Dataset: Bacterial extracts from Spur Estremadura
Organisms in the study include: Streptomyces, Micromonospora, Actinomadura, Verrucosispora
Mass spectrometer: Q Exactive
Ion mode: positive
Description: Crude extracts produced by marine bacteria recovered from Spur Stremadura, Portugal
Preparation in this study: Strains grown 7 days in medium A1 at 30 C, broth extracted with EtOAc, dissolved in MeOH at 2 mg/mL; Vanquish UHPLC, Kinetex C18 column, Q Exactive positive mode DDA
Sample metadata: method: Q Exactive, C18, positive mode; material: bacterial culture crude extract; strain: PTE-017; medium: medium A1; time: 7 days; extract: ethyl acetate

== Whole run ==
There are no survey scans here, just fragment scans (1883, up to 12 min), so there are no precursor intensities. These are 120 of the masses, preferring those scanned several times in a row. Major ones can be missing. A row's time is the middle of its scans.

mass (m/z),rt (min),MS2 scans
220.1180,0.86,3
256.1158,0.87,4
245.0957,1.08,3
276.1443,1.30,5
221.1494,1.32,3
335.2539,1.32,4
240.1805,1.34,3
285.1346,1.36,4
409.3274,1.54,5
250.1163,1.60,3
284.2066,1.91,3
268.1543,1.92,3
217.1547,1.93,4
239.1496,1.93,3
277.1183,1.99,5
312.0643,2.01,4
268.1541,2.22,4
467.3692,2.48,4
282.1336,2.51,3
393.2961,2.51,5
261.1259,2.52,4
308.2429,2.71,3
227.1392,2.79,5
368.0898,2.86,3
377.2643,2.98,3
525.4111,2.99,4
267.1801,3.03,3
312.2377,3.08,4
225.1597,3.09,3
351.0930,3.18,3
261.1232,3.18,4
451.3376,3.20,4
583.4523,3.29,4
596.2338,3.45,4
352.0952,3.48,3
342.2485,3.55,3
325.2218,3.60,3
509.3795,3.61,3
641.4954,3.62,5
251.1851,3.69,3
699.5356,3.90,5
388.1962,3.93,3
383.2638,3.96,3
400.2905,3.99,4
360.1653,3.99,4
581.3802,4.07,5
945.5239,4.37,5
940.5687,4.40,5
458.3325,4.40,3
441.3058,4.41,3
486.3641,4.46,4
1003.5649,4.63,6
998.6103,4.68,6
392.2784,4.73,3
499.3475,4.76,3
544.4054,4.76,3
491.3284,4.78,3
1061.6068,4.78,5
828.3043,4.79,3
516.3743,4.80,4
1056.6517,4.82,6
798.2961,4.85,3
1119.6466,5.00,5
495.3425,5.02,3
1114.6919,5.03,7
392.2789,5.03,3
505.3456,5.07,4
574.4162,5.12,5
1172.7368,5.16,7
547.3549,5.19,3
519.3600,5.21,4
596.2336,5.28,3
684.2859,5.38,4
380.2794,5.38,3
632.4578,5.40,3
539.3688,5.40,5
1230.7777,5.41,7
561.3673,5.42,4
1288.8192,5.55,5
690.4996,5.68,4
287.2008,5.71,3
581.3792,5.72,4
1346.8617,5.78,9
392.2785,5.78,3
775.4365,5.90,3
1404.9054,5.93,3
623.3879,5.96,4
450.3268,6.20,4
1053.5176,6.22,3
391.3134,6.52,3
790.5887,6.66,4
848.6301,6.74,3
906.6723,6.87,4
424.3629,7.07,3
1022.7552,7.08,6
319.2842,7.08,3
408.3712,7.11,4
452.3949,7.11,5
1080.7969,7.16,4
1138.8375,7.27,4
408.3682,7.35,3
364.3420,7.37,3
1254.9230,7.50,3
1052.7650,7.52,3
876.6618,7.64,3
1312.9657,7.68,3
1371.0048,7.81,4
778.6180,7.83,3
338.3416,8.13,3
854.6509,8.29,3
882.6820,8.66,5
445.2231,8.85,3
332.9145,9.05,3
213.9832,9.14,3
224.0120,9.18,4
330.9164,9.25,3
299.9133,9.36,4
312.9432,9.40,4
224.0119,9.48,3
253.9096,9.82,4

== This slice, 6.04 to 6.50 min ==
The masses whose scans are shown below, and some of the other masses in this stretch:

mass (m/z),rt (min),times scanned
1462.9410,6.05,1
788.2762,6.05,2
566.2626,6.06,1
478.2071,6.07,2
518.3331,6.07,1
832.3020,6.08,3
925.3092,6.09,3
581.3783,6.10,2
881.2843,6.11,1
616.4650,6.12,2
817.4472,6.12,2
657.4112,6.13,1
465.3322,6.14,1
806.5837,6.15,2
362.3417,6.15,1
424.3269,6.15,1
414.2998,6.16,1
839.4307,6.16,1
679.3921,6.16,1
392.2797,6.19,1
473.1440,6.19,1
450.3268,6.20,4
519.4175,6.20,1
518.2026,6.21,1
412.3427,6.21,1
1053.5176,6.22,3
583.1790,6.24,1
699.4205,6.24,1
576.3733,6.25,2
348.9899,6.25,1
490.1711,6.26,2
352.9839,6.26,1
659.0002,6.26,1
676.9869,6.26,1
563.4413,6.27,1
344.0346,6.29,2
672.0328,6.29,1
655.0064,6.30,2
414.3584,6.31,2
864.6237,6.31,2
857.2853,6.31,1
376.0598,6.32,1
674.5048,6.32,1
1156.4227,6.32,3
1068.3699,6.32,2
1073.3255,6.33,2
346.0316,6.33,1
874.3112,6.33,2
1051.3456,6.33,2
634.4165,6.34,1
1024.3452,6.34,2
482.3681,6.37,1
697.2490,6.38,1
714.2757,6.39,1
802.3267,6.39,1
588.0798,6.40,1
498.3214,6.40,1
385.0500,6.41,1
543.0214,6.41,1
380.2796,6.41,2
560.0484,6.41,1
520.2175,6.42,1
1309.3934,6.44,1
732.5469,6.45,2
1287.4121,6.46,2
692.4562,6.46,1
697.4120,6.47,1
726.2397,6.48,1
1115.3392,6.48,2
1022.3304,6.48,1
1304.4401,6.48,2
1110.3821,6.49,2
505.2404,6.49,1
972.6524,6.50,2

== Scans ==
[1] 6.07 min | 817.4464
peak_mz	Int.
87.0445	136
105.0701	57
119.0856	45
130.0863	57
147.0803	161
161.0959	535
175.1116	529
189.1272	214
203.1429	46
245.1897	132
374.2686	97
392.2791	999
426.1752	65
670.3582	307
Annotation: By mass alone: 130.0863 C6H12NO2+, 105.0701 C8H9+, 87.0445 C4H7O2+. No formula scored well. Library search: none.

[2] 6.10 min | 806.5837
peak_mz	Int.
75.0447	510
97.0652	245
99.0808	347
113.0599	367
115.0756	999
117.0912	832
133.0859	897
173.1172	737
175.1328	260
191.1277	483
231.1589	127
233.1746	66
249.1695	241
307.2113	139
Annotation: C39H84NO15+; most likely C39H80O15 as [M+NH4]+. No structure assigned. Confidence 0.75.
Annotated peaks: m/z 75.0447 C3H7O2+; m/z 97.0652 C6H9O+; m/z 99.0808 C6H11O+; m/z 113.0599 C6H9O2+; m/z 115.0756 C6H11O2+; m/z 117.0912 C6H13O2+; m/z 133.0859 C6H13O3+; m/z 173.1172 C9H17O3+; m/z 175.1328 C9H19O3+; m/z 191.1277 C9H19O4+; m/z 231.1589 C12H23O4+; m/z 233.1746 C12H25O4+; m/z 249.1695 C12H25O5+; m/z 307.2113 C15H31O6+

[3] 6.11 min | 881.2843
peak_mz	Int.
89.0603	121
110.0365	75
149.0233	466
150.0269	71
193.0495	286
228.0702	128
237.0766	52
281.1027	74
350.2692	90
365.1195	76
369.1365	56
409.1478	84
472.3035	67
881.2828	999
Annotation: C42H50NaO19+; most likely C42H50O19 as [M+Na]+. No structure assigned. This ion alone may not settle the call. Confidence 0.74.
Annotated peaks: m/z 89.0603 C4H9O2+; m/z 110.0365 C6H6O2+•; m/z 149.0233 C8H5O3+; m/z 193.0495 C10H9O4+; m/z 237.0766 C12H13O5+; m/z 281.1027 C14H17O6+; m/z 365.1195 C16H22NaO8+; m/z 369.1365 C12H26NaO11+; m/z 881.2828 C42H50NaO19+ precursor

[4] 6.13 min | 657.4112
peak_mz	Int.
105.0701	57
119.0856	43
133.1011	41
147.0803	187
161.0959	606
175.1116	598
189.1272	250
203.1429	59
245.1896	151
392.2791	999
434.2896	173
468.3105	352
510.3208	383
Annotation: Best ion formula, uncertain: C37H57N2O8+. Confidence 0.76.
Annotated peaks: m/z 105.0701 C8H9+; m/z 119.0856 C9H11+; m/z 133.1011 C10H13+; m/z 147.0803 C10H11O+; m/z 161.0959 C11H13O+; m/z 175.1116 C12H15O+; m/z 189.1272 C13H17O+; m/z 203.1429 C14H19O+; m/z 245.1896 C17H25O+; m/z 392.2791 C23H38NO4+; m/z 434.2896 C25H40NO5+; m/z 468.3105 C29H42NO4+; m/z 510.3208 C31H44NO5+

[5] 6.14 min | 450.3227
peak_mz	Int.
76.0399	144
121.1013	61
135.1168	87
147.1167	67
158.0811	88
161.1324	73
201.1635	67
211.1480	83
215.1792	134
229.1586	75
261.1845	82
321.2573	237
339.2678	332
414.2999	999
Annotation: Glycoursodeoxycholic acid, CC(CCC(=O)NCC(=O)O)C1CCC2C3C(O)CC4CC(O)CCC4(C)C3CCC12C or a close isomer (C26H43NO5, [M+H]+). Confidence 0.98. Class: Steroids and steroid derivatives.
Annotated peaks: m/z 76.0399 C2H6NO2+; m/z 121.1013 C9H13+; m/z 135.1168 C10H15+; m/z 147.1167 C11H15+; m/z 158.0811 C7H12NO3+; m/z 161.1324 C12H17+; m/z 201.1635 C15H21+; m/z 211.1480 C16H19+; m/z 215.1792 C16H23+; m/z 229.1586 C16H21O+; m/z 261.1845 C17H25O2+; m/z 321.2573 C24H33+; m/z 339.2678 C24H35O+; m/z 414.2999 C26H40NO3+

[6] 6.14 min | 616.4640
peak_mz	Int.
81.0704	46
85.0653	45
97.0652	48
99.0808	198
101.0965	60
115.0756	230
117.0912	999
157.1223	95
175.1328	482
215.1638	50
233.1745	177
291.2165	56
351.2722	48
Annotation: PPG (10), CC(O)COC(C)COC(C)COC(C)COC(C)COC(C)COC(C)COC(C)COC(C)COC(C)CO or a close isomer (C30H62O11, [M+NH4]+). Confidence 0.94. Class: Organooxygen compounds.
Candidates for C30H62O11 [M+NH4]+, with the chance of each: PPG (10), CC(O)COC(C)COC(C)COC(C)COC(C)COC(C)COC(C)COC(C)COC(C)COC(C)CO, p=47%; CC(O)COC(C)COC(C)COC(C)COC(C)COCC(C)OCC(C)OCC(C)OCC(C)OCC(C)O, p=10%; other, p=43%
Annotated peaks: m/z 81.0704 C6H9+; m/z 85.0653 C5H9O+; m/z 97.0652 C6H9O+; m/z 99.0808 C6H11O+; m/z 101.0965 C6H13O+; m/z 115.0756 C6H11O2+; m/z 117.0912 C6H13O2+; m/z 157.1223 C9H17O2+; m/z 175.1328 C9H19O3+; m/z 215.1638 C12H23O3+; m/z 233.1745 C12H25O4+; m/z 291.2165 C15H31O5+

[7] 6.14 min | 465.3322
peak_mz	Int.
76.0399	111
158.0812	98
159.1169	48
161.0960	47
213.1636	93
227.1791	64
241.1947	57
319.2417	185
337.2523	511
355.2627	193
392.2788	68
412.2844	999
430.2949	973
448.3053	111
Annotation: Ion formula C26H45N2O5+; adduct and structure open. Confidence 1.00. Class: Steroids and steroid derivatives.
Annotated peaks: m/z 76.0399 C2H6NO2+; m/z 158.0812 C7H12NO3+; m/z 159.1169 C12H15+; m/z 161.0960 C11H13O+; m/z 213.1636 C16H21+; m/z 227.1791 C17H23+; m/z 241.1947 C18H25+; m/z 319.2417 C24H31+; m/z 337.2523 C24H33O+; m/z 355.2627 C24H35O2+; m/z 392.2788 C23H38NO4+; m/z 412.2844 C26H38NO3+; m/z 430.2949 C26H40NO4+; m/z 448.3053 C26H42NO5+

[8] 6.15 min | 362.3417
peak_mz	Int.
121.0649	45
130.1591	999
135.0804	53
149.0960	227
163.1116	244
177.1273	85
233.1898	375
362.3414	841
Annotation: C24H44NO+; most likely C24H43NO as [M+H]+. No structure assigned. Confidence 0.87.
Annotated peaks: m/z 121.0649 C8H9O+; m/z 130.1591 C8H20N+; m/z 135.0804 C9H11O+; m/z 149.0960 C10H13O+; m/z 163.1116 C11H15O+; m/z 177.1273 C12H17O+; m/z 233.1898 C16H25O+; m/z 362.3414 C24H44NO+ precursor

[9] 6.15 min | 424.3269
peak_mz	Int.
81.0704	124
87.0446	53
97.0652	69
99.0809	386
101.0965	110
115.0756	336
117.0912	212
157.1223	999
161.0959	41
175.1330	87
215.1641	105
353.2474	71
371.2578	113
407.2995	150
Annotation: Tentatively C=CCOCC(C)OCC(C)OCC(C)OCC(C)OCC(C)OCC(C)O (C21H42O7, [M+NH4]+). Confidence 0.61. Class: Organooxygen compounds.
Candidates for C21H42O7 [M+NH4]+, with the chance of each: C=CCOCC(C)OCC(C)OCC(C)OCC(C)OCC(C)OCC(C)O, p=61%; other, p=39%
Annotated peaks: m/z 81.0704 C6H9+; m/z 87.0446 C4H7O2+; m/z 97.0652 C6H9O+; m/z 99.0809 C6H11O+; m/z 101.0965 C6H13O+; m/z 115.0756 C6H11O2+; m/z 117.0912 C6H13O2+; m/z 157.1223 C9H17O2+; m/z 161.0959 C11H13O+; m/z 175.1330 C9H19O3+; m/z 215.1641 C12H23O3+; m/z 407.2995 C21H43O7+

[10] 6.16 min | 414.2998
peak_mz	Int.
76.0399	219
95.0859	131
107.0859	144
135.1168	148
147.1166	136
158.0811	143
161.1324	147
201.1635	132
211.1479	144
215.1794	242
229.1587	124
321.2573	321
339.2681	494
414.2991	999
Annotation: Ion formula C26H40NO3+; adduct and structure open. Confidence 1.00. Class: Steroids and steroid derivatives.
Annotated peaks: m/z 76.0399 C2H6NO2+; m/z 95.0859 C7H11+; m/z 107.0859 C8H11+; m/z 135.1168 C10H15+; m/z 147.1166 C11H15+; m/z 158.0811 C7H12NO3+; m/z 161.1324 C12H17+; m/z 201.1635 C15H21+; m/z 211.1479 C16H19+; m/z 215.1794 C16H23+; m/z 229.1587 C16H21O+; m/z 321.2573 C24H33+; m/z 339.2681 C24H35O+; m/z 414.2991 C26H40NO3+ precursor

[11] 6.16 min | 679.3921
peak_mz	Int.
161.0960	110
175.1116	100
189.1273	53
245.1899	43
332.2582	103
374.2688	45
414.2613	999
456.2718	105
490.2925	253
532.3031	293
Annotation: Best ion formula, uncertain: C37H56N2NaO8+. This ion alone may not settle the call. Confidence 0.75.
Annotated peaks: m/z 161.0960 C11H13O+; m/z 175.1116 C12H15O+; m/z 189.1273 C13H17O+; m/z 245.1899 C17H25O+; m/z 332.2582 C21H34NO2+; m/z 374.2688 C23H36NO3+; m/z 414.2613 C23H37NNaO4+; m/z 456.2718 C25H39NNaO5+; m/z 490.2925 C29H41NNaO4+; m/z 532.3031 C31H43NNaO5+

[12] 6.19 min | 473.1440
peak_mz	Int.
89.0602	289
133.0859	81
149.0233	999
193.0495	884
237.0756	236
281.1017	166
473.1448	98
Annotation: Best ion formula, uncertain: C24H25O10+. Confidence 0.81.
Annotated peaks: m/z 89.0602 C4H9O2+; m/z 133.0859 C6H13O3+; m/z 149.0233 C8H5O3+; m/z 193.0495 C10H9O4+; m/z 237.0756 C12H13O5+; m/z 281.1017 C14H17O6+; m/z 473.1448 C24H25O10+ precursor

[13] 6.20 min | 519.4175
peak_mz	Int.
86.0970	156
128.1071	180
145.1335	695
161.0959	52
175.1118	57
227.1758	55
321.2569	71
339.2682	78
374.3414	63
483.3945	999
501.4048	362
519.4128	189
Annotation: Level 3: related to the [M+H]+ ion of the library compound, CC(CCC(=O)N1CCNCC1)C1CCC2C3C(O)CC4CC(O)CCC4(C)C3CCC12C, with +C3H6O (+58.0419 Da). Ion C31H55N2O4+, neutral C31H54N2O4. The link is tentative.
Annotated peaks: m/z 128.1071 C7H14NO+; m/z 145.1335 C7H17N2O+; m/z 227.1758 C12H23N2O2+; m/z 483.3945 C31H51N2O2+; m/z 501.4048 C31H53N2O3+; m/z 519.4128 C31H55N2O4+ precursor

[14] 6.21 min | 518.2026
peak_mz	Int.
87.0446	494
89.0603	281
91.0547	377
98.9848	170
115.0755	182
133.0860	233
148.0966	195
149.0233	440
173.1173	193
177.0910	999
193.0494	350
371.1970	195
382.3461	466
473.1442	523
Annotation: Precursor loses C2H7N to 473.1442. By mass alone: 173.1173 C9H17O3+, 148.0966 C6H14NO3+, 133.0860 C6H13O3+, 115.0755 C6H11O2+, 91.0547 C7H7+, 89.0603 C4H9O2+, 87.0446 C4H7O2+. Possible markers: 133.0860 (polyethylene glycol unit), 91.0547 (benzyl or tropylium), 89.0603 (polyethylene glycol unit). Tentative formulas, best first: C26H32NO10+ 0.45. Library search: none.

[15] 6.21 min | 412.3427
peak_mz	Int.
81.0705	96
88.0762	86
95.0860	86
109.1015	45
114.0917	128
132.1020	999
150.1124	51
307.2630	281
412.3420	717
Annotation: Ion formula C24H46NO4+; adduct and structure open. Confidence 1.00. Class: Fatty Acyls.
Annotated peaks: m/z 81.0705 C6H9+; m/z 88.0762 C4H10NO+; m/z 95.0860 C7H11+; m/z 109.1015 C8H13+; m/z 114.0917 C6H12NO+; m/z 132.1020 C6H14NO2+; m/z 150.1124 C6H16NO3+; m/z 307.2630 C20H35O2+; m/z 412.3420 C24H46NO4+ precursor

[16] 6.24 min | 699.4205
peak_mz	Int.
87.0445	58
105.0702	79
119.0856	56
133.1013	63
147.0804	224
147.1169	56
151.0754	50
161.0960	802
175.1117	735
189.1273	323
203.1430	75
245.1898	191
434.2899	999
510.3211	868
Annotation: By mass alone: 147.1169 C11H15+, 133.1013 C10H13+, 119.0856 C9H11+, 105.0702 C8H9+, 87.0445 C4H7O2+. Tentative formulas, best first: C39H59N2O9+ 0.10. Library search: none.

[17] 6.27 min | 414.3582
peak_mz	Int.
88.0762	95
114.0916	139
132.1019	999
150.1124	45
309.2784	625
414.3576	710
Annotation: Ion formula C24H48NO4+; adduct and structure open. Confidence 1.00. Class: Fatty Acyls.
Annotated peaks: m/z 88.0762 C4H10NO+; m/z 114.0916 C6H12NO+; m/z 132.1019 C6H14NO2+; m/z 150.1124 C6H16NO3+; m/z 309.2784 C20H37O2+; m/z 414.3576 C24H48NO4+ precursor

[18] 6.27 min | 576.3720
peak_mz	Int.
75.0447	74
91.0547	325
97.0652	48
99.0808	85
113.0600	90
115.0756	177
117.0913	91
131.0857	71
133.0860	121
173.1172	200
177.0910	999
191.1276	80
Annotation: By mass alone: 133.0860 C6H13O3+, 131.0857 C10H11+, 117.0913 C6H13O2+, 115.0756 C6H11O2+, 113.0600 C6H9O2+, 99.0808 C6H11O+, 91.0547 C7H7+, 75.0447 C3H7O2+. Possible markers: 91.0547 (benzyl or tropylium). Tentative formulas, best first: C29H54NO10+ 0.29. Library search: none.

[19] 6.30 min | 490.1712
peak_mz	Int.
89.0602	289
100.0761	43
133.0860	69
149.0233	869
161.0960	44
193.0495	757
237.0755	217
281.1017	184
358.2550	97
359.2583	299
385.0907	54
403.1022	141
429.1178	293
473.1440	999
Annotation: C24H28NO10+; most likely C24H24O10 as [M+NH4]+. No structure assigned. Confidence 0.95. Class: Carboxylic acids and derivatives.
Candidates for C24H24O10 [M+NH4]+, with the chance of each: O=C1OCCOCCOC(=O)c2ccc(cc2)C(=O)OCCOCCOC(=O)c2ccc1cc2, p=22%; O=C1OCCOCCOC(=O)c2cccc(c2)C(=O)OCCOCCOC(=O)c2cccc1c2, p=13%; O=C1OCCOCCOC(=O)c2ccccc2C(=O)OCCOCCOC(=O)c2ccccc21, p=5%; other, p=60%
Annotated peaks: m/z 89.0602 C4H9O2+; m/z 133.0860 C6H13O3+; m/z 149.0233 C8H5O3+; m/z 161.0960 C11H13O+; m/z 193.0495 C10H9O4+; m/z 237.0755 C12H13O5+; m/z 281.1017 C14H17O6+; m/z 385.0907 C20H17O8+; m/z 403.1022 C20H19O9+; m/z 429.1178 C22H21O9+; m/z 473.1440 C24H25O10+

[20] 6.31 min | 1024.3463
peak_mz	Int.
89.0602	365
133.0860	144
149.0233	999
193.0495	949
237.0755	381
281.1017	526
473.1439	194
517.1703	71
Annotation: C50H58NO22+; most likely C50H54O22 as [M+NH4]+. No structure assigned. Confidence 0.72.
Candidates for C50H54O22 [M+NH4]+, with the chance of each: O=C(OCCO)c1ccccc1C(=O)OCCOCCOC(=O)c1ccccc1C(=O)OCCOCCOC(=O)c1ccccc1C(=O)OCCOCCOC(=O)c1ccccc1C(=O)OCCOCCO (in silico), p=6%; O=C(O)c1ccccc1C(=O)OCCOCCOC(=O)c1ccccc1C(=O)OCCOCCOC(=O)c1ccccc1C(=O)OCCOCCOC(=O)c1ccccc1C(=O)OCCOCCOCCO (in silico), p=6%; other, p=88%
Annotated peaks: m/z 89.0602 C4H9O2+; m/z 133.0860 C6H13O3+; m/z 149.0233 C8H5O3+; m/z 193.0495 C10H9O4+; m/z 237.0755 C12H13O5+; m/z 281.1017 C14H17O6+; m/z 473.1439 C24H25O10+; m/z 517.1703 C26H29O11+

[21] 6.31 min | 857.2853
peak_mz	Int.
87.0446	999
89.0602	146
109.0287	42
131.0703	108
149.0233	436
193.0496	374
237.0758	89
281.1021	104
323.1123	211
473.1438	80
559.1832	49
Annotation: Best ion formula, uncertain: C42H49O19+. This ion alone may not settle the call. Confidence 0.78.
Annotated peaks: m/z 87.0446 C4H7O2+; m/z 89.0602 C4H9O2+; m/z 109.0287 C6H5O2+; m/z 131.0703 C6H11O3+; m/z 149.0233 C8H5O3+; m/z 193.0496 C10H9O4+; m/z 237.0758 C12H13O5+; m/z 281.1021 C14H17O6+; m/z 323.1123 C16H19O7+; m/z 473.1438 C24H25O10+; m/z 559.1832 C28H31O12+

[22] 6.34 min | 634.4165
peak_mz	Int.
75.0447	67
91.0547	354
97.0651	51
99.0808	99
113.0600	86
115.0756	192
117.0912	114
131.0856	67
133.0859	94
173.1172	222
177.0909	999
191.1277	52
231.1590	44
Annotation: Tentative formulas, best first: C32H60NO11+ 0.81. If right, neutral C32H56O11, [M+NH4]+. Assuming C32H60NO11+: fragments: 231.1590 C12H23O4+, 191.1277 C9H19O4+, 177.0909 C11H13O2+, 173.1172 C9H17O3+, 133.0859 C6H13O3+, 131.0856 C10H11+, 117.0912 C6H13O2+, 115.0756 C6H11O2+, 113.0600 C6H9O2+, 99.0808 C6H11O+, 97.0651 C6H9O+, 91.0547 C7H7+, 75.0447 C3H7O2+. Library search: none.

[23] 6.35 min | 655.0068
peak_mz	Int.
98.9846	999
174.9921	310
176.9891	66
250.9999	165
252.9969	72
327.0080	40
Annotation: Tentative formulas, best first: C19H22NaO20P2+ 0.17. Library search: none.

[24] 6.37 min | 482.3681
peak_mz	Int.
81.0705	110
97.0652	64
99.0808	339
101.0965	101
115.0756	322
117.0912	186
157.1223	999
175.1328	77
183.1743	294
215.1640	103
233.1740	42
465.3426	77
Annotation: C24H52NO8+; most likely C24H48O8 as [M+NH4]+. No structure assigned. Confidence 0.98.
Candidates for C24H48O8 [M+NH4]+, with the chance of each: C=CCOCC(C)OCC(C)OCC(C)OCC(C)OCC(C)OCC(C)OCC(C)O (in silico), p=16%; 1,5,9,13,17,21,25,29-octaoxacyclodotriacontane, C1COCCCOCCCOCCCOCCCOCCCOCCCOCCCOC1, p=5%; CCC(C)(C)C(=O)OCCCOCCCOCCCOCCCOCCCOCCCO, p=5%; other, p=74%
Annotated peaks: m/z 81.0705 C6H9+; m/z 97.0652 C6H9O+; m/z 99.0808 C6H11O+; m/z 101.0965 C6H13O+; m/z 115.0756 C6H11O2+; m/z 117.0912 C6H13O2+; m/z 157.1223 C9H17O2+; m/z 175.1328 C9H19O3+; m/z 183.1743 C12H23O+; m/z 215.1640 C12H23O3+; m/z 233.1740 C12H25O4+; m/z 465.3426 C24H49O8+

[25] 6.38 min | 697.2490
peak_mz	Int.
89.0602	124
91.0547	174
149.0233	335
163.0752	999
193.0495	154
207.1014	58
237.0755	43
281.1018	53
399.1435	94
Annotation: Tentative formulas, best first: C36H41O14+ 0.67. If right, neutral C36H40O14, [M+H]+. Assuming C36H41O14+: fragments: 399.1435 C22H23O7+, 281.1018 C14H17O6+, 237.0755 C12H13O5+, 207.1014 C12H15O3+, 193.0495 C10H9O4+, 163.0752 C10H11O2+, 149.0233 C8H5O3+, 91.0547 C7H7+, 89.0602 C4H9O2+. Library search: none.

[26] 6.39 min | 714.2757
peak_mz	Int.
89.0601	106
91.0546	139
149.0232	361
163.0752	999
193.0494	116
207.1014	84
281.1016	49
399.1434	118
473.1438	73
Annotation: By mass alone: 91.0546 C7H7+, 89.0601 C4H9O2+. Tentative formulas, best first: C36H44NO14+ 0.50. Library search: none.

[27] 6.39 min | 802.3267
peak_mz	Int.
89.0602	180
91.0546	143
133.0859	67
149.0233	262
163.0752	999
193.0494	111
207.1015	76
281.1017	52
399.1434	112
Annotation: Best ion formula, uncertain: C40H52NO16+. Confidence 0.53.
Annotated peaks: m/z 89.0602 C4H9O2+; m/z 91.0546 C7H7+; m/z 133.0859 C6H13O3+; m/z 149.0233 C8H5O3+; m/z 163.0752 C10H11O2+; m/z 193.0494 C10H9O4+; m/z 207.1015 C12H15O3+; m/z 281.1017 C14H17O6+; m/z 399.1434 C22H23O7+

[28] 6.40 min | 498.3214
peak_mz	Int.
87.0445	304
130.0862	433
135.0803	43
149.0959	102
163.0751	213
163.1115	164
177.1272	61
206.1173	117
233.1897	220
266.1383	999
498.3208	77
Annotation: Tentative formulas, best first: C30H44NO5+ 0.88. Assuming C30H44NO5+: assigned ions: 266.1383 C14H20NO4+, 233.1897 C16H25O+, 206.1173 C12H16NO2+, 177.1272 C12H17O+, 163.1115 C11H15O+, 163.0751 C10H11O2+, 149.0959 C10H13O+, 135.0803 C9H11O+, 130.0862 C6H12NO2+, 87.0445 C4H7O2+. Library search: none.

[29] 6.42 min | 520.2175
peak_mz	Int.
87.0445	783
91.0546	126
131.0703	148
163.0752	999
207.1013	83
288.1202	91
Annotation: Tentative formulas, best first: C26H34NO10+ 0.85. If right, neutral C26H30O10, [M+NH4]+. Assuming C26H34NO10+: assigned ions: 207.1013 C12H15O3+, 163.0752 C10H11O2+, 131.0703 C6H11O3+, 91.0546 C7H7+, 87.0445 C4H7O2+. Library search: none.

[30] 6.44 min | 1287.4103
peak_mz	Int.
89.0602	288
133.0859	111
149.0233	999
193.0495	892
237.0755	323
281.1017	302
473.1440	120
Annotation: By mass alone: 133.0859 C6H13O3+, 89.0602 C4H9O2+. Possible markers: 89.0602 (polyethylene glycol unit). No formula scored well. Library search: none.

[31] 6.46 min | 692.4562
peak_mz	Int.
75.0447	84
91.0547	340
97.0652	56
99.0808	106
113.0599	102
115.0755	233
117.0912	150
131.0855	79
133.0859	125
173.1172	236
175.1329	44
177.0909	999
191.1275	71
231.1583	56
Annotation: By mass alone: 133.0859 C6H13O3+, 131.0855 C10H11+, 117.0912 C6H13O2+, 115.0755 C6H11O2+, 113.0599 C6H9O2+, 99.0808 C6H11O+, 97.0652 C6H9O+, 91.0547 C7H7+, 75.0447 C3H7O2+. Possible markers: 91.0547 (benzyl or tropylium). Tentative formulas, best first: C35H66NO12+ 0.24. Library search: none.

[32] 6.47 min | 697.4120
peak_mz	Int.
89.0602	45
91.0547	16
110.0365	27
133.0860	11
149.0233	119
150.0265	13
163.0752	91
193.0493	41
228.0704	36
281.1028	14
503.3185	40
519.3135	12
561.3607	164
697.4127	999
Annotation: By mass alone: 133.0860 C6H13O3+, 91.0547 C7H7+, 89.0602 C4H9O2+. Possible markers: 89.0602 (polyethylene glycol unit). No formula scored well. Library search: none.

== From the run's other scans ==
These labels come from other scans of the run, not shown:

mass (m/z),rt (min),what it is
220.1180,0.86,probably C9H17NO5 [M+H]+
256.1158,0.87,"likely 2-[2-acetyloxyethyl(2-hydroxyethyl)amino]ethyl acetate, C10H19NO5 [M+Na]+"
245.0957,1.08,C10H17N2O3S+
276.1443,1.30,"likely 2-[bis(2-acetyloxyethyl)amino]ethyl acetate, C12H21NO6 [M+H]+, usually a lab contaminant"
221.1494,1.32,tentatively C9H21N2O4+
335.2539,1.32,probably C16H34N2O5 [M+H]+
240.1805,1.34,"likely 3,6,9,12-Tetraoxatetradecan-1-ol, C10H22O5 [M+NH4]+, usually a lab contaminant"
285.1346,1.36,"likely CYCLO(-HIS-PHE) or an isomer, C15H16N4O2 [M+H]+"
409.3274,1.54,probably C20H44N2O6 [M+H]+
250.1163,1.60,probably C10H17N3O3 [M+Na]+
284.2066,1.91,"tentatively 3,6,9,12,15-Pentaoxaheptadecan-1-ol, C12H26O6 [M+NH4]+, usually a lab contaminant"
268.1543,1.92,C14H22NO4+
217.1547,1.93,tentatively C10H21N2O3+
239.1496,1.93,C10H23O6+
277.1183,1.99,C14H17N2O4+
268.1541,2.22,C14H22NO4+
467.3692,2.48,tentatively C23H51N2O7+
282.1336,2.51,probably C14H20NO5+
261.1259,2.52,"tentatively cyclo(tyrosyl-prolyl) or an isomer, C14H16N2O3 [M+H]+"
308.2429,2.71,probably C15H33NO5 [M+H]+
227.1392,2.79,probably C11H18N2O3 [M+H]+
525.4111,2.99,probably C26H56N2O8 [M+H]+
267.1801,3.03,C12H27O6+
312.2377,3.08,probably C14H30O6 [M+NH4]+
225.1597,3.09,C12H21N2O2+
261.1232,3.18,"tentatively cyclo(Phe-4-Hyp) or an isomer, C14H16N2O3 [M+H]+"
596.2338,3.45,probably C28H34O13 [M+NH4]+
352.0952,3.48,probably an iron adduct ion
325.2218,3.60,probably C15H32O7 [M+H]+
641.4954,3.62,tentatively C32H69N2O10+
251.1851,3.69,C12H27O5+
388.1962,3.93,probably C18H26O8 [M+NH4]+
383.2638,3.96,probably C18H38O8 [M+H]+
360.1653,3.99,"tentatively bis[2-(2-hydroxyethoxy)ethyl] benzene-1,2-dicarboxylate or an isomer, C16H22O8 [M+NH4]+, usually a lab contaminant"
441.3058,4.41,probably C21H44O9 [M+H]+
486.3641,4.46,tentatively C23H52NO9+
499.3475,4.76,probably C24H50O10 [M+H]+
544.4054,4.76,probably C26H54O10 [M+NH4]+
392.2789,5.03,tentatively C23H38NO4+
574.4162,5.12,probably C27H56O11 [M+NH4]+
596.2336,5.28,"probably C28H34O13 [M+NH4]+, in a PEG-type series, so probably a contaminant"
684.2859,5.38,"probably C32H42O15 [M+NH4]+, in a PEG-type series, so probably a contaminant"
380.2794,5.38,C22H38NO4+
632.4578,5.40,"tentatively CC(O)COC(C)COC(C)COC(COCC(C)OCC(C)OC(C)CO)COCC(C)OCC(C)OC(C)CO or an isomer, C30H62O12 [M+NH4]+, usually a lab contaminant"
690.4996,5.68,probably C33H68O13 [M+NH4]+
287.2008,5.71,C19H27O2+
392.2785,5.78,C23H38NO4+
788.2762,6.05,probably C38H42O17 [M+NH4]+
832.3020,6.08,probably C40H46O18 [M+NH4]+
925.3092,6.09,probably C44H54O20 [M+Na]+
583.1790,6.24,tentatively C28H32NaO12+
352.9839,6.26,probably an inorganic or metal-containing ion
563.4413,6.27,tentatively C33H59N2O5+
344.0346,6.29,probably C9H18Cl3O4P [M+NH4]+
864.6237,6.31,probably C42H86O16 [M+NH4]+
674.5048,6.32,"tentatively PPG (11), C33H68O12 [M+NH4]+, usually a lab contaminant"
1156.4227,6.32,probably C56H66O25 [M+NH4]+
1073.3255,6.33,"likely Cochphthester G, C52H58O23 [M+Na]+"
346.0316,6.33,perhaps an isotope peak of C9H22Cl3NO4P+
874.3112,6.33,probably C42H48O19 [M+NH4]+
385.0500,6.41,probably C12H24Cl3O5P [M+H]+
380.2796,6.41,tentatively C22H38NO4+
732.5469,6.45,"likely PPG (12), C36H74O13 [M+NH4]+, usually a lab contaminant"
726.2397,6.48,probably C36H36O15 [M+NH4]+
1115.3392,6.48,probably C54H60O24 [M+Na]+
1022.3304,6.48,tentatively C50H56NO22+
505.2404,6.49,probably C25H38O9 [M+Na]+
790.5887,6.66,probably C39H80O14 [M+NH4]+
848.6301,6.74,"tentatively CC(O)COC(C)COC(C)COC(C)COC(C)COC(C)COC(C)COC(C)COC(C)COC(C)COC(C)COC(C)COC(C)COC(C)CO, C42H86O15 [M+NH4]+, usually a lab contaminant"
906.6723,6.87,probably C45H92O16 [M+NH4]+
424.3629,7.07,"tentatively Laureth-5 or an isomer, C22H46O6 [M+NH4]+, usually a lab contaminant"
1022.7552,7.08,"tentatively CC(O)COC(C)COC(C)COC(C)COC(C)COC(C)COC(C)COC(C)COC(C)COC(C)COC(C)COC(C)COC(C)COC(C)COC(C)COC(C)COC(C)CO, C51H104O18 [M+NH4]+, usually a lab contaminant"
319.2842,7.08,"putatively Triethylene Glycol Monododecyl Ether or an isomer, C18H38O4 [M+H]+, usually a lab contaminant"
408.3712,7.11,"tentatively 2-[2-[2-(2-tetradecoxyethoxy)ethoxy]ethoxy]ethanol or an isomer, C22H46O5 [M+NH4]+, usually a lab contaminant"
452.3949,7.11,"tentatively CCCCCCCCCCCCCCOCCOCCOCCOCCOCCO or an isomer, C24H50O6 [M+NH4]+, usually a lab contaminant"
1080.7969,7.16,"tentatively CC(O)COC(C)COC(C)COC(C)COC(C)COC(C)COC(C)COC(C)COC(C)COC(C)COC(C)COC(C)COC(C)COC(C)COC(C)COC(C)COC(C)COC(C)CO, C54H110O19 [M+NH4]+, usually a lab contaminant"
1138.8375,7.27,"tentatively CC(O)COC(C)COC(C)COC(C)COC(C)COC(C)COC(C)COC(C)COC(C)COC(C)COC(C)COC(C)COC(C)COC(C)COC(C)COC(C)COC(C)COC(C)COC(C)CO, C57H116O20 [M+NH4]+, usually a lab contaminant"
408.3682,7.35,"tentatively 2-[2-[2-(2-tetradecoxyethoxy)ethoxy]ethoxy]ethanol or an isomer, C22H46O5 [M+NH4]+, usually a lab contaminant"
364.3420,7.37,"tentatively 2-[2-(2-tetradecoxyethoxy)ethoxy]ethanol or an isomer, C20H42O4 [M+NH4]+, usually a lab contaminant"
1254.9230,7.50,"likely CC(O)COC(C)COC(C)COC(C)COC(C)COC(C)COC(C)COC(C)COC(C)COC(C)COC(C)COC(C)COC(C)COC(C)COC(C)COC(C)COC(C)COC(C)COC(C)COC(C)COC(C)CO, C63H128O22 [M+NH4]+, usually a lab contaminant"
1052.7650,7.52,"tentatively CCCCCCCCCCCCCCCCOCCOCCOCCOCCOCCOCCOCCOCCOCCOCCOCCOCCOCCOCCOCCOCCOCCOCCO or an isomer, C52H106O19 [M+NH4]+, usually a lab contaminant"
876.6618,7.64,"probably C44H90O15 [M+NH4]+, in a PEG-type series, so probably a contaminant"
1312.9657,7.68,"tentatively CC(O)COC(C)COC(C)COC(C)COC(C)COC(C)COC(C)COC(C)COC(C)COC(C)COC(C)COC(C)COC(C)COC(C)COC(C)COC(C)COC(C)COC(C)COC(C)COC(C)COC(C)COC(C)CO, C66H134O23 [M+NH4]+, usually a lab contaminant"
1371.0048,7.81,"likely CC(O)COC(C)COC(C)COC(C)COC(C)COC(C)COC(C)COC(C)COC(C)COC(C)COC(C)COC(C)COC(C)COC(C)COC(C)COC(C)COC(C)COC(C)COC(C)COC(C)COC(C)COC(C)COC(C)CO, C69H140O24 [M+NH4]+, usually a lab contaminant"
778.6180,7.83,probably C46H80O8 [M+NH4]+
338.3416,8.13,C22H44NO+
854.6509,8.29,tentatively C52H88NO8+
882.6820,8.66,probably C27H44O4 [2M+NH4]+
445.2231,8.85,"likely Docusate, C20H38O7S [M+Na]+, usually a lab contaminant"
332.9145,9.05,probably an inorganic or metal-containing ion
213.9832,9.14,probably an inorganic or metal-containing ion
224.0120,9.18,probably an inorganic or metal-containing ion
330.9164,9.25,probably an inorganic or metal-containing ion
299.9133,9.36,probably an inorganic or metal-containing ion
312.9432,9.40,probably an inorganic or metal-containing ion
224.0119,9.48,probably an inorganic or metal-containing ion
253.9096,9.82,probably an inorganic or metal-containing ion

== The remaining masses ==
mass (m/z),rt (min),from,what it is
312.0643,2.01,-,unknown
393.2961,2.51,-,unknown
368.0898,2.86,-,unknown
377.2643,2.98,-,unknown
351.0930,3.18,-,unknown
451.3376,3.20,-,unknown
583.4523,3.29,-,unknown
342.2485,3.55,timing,probably [M+NH4]+ of the molecule that gives 325.2218 (C15H32O7)
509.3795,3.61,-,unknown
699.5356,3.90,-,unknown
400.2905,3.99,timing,probably [M+NH4]+ of the molecule that gives 383.2638 (C18H38O8)
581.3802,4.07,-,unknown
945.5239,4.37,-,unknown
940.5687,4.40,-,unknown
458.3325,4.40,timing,probably [M+NH4]+ of the molecule that gives 441.3058 (C21H44O9)
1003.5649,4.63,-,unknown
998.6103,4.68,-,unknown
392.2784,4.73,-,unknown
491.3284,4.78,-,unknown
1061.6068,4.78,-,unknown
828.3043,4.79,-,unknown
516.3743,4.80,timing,probably [M+NH4]+ of the molecule that gives 499.3475 (C24H50O10)
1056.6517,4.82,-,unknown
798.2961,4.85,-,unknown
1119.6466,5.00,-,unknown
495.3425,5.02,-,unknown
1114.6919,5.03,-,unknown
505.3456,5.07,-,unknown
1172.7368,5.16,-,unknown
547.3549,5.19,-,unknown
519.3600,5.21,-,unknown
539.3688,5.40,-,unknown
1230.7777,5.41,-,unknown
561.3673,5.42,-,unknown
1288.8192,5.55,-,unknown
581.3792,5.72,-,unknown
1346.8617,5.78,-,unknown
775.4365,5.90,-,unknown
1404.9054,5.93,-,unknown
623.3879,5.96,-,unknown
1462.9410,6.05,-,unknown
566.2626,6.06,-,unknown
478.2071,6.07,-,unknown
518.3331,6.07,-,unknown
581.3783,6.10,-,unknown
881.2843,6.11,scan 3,probably C42H50O19 [M+Na]+
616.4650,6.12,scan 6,"PPG (10) or an isomer, C30H62O11 [M+NH4]+, usually a lab contaminant"
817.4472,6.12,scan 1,unknown
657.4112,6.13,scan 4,tentatively C37H57N2O8+
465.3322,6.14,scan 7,C26H45N2O5+
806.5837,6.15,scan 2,probably C39H80O15 [M+NH4]+
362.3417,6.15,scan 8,probably C24H43NO [M+H]+
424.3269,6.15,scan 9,"tentatively C=CCOCC(C)OCC(C)OCC(C)OCC(C)OCC(C)OCC(C)O, C21H42O7 [M+NH4]+, usually a lab contaminant"
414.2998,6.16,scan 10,C26H40NO3+
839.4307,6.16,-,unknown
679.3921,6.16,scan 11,tentatively C37H56N2NaO8+
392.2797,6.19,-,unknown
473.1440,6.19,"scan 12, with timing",probably [M+H]+ of the molecule that gives 490.1711 (C24H24O10)
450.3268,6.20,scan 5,"Glycoursodeoxycholic acid or an isomer, C26H43NO5 [M+H]+"
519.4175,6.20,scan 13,probably C31H54N2O4 [M+H]+
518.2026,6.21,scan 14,unknown
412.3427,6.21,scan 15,C24H46NO4+
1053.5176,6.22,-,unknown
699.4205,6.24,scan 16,unknown
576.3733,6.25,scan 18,unknown
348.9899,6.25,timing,probably [M+Na]+ of the molecule that gives 344.0346 (C9H18Cl3O4P)
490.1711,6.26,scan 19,probably C24H24O10 [M+NH4]+
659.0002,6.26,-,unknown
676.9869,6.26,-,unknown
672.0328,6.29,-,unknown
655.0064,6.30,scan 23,unknown
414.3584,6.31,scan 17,C24H48NO4+
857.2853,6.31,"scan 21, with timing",probably [M+H]+ of the molecule that gives 874.3112 (C42H48O19)
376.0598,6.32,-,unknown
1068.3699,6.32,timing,probably [M+NH4]+ of the molecule that gives 1073.3255 (likely Cochphthester G)
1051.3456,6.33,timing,probably [M+H]+ of the molecule that gives 1073.3255 (likely Cochphthester G)
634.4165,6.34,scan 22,unknown
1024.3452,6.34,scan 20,probably C50H54O22 [M+NH4]+
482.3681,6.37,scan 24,probably C24H48O8 [M+NH4]+
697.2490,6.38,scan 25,unknown
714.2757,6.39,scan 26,unknown
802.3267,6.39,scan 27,tentatively C40H52NO16+
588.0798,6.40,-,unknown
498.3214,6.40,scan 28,unknown
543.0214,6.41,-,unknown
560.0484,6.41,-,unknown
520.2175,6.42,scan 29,unknown
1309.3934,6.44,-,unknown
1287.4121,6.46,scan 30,unknown
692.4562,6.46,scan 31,unknown
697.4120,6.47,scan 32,unknown
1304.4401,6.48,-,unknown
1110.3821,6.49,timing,probably [M+NH4]+ of the molecule that gives 1115.3392 (C54H60O24)
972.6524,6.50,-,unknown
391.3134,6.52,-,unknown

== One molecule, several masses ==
- At 3.60 min, 2 masses probably come from one molecule, C15H32O7: 325.2218 [M+H]+ and 342.2485 [M+NH4]+.
- At 3.96 min, 2 masses probably come from one molecule, C18H38O8: 383.2638 [M+H]+ and 400.2905 [M+NH4]+.
- At 4.41 min, 2 masses probably come from one molecule, C21H44O9: 441.3058 [M+H]+ and 458.3325 [M+NH4]+.
- At 4.76 min, 2 masses probably come from one molecule, C24H50O10: 499.3475 [M+H]+ and 516.3743 [M+NH4]+.
- At 6.26 min, 2 masses probably come from one molecule, C24H24O10: 490.1711 [M+NH4]+ and 473.1440 [M+H]+.
- At 6.29 min, 2 masses probably come from one molecule, C9H18Cl3O4P: 344.0346 [M+NH4]+ and 348.9899 [M+Na]+.
- At 6.33 min, 3 masses probably come from one molecule, likely Cochphthester G (C52H58O23): 1073.3255 [M+Na]+, 1051.3456 [M+H]+ and 1068.3699 [M+NH4]+.
- At 6.33 min, 2 masses probably come from one molecule, C42H48O19: 874.3112 [M+NH4]+ and 857.2853 [M+H]+.
- At 6.48 min, 2 masses probably come from one molecule, C54H60O24: 1115.3392 [M+Na]+ and 1110.3821 [M+NH4]+.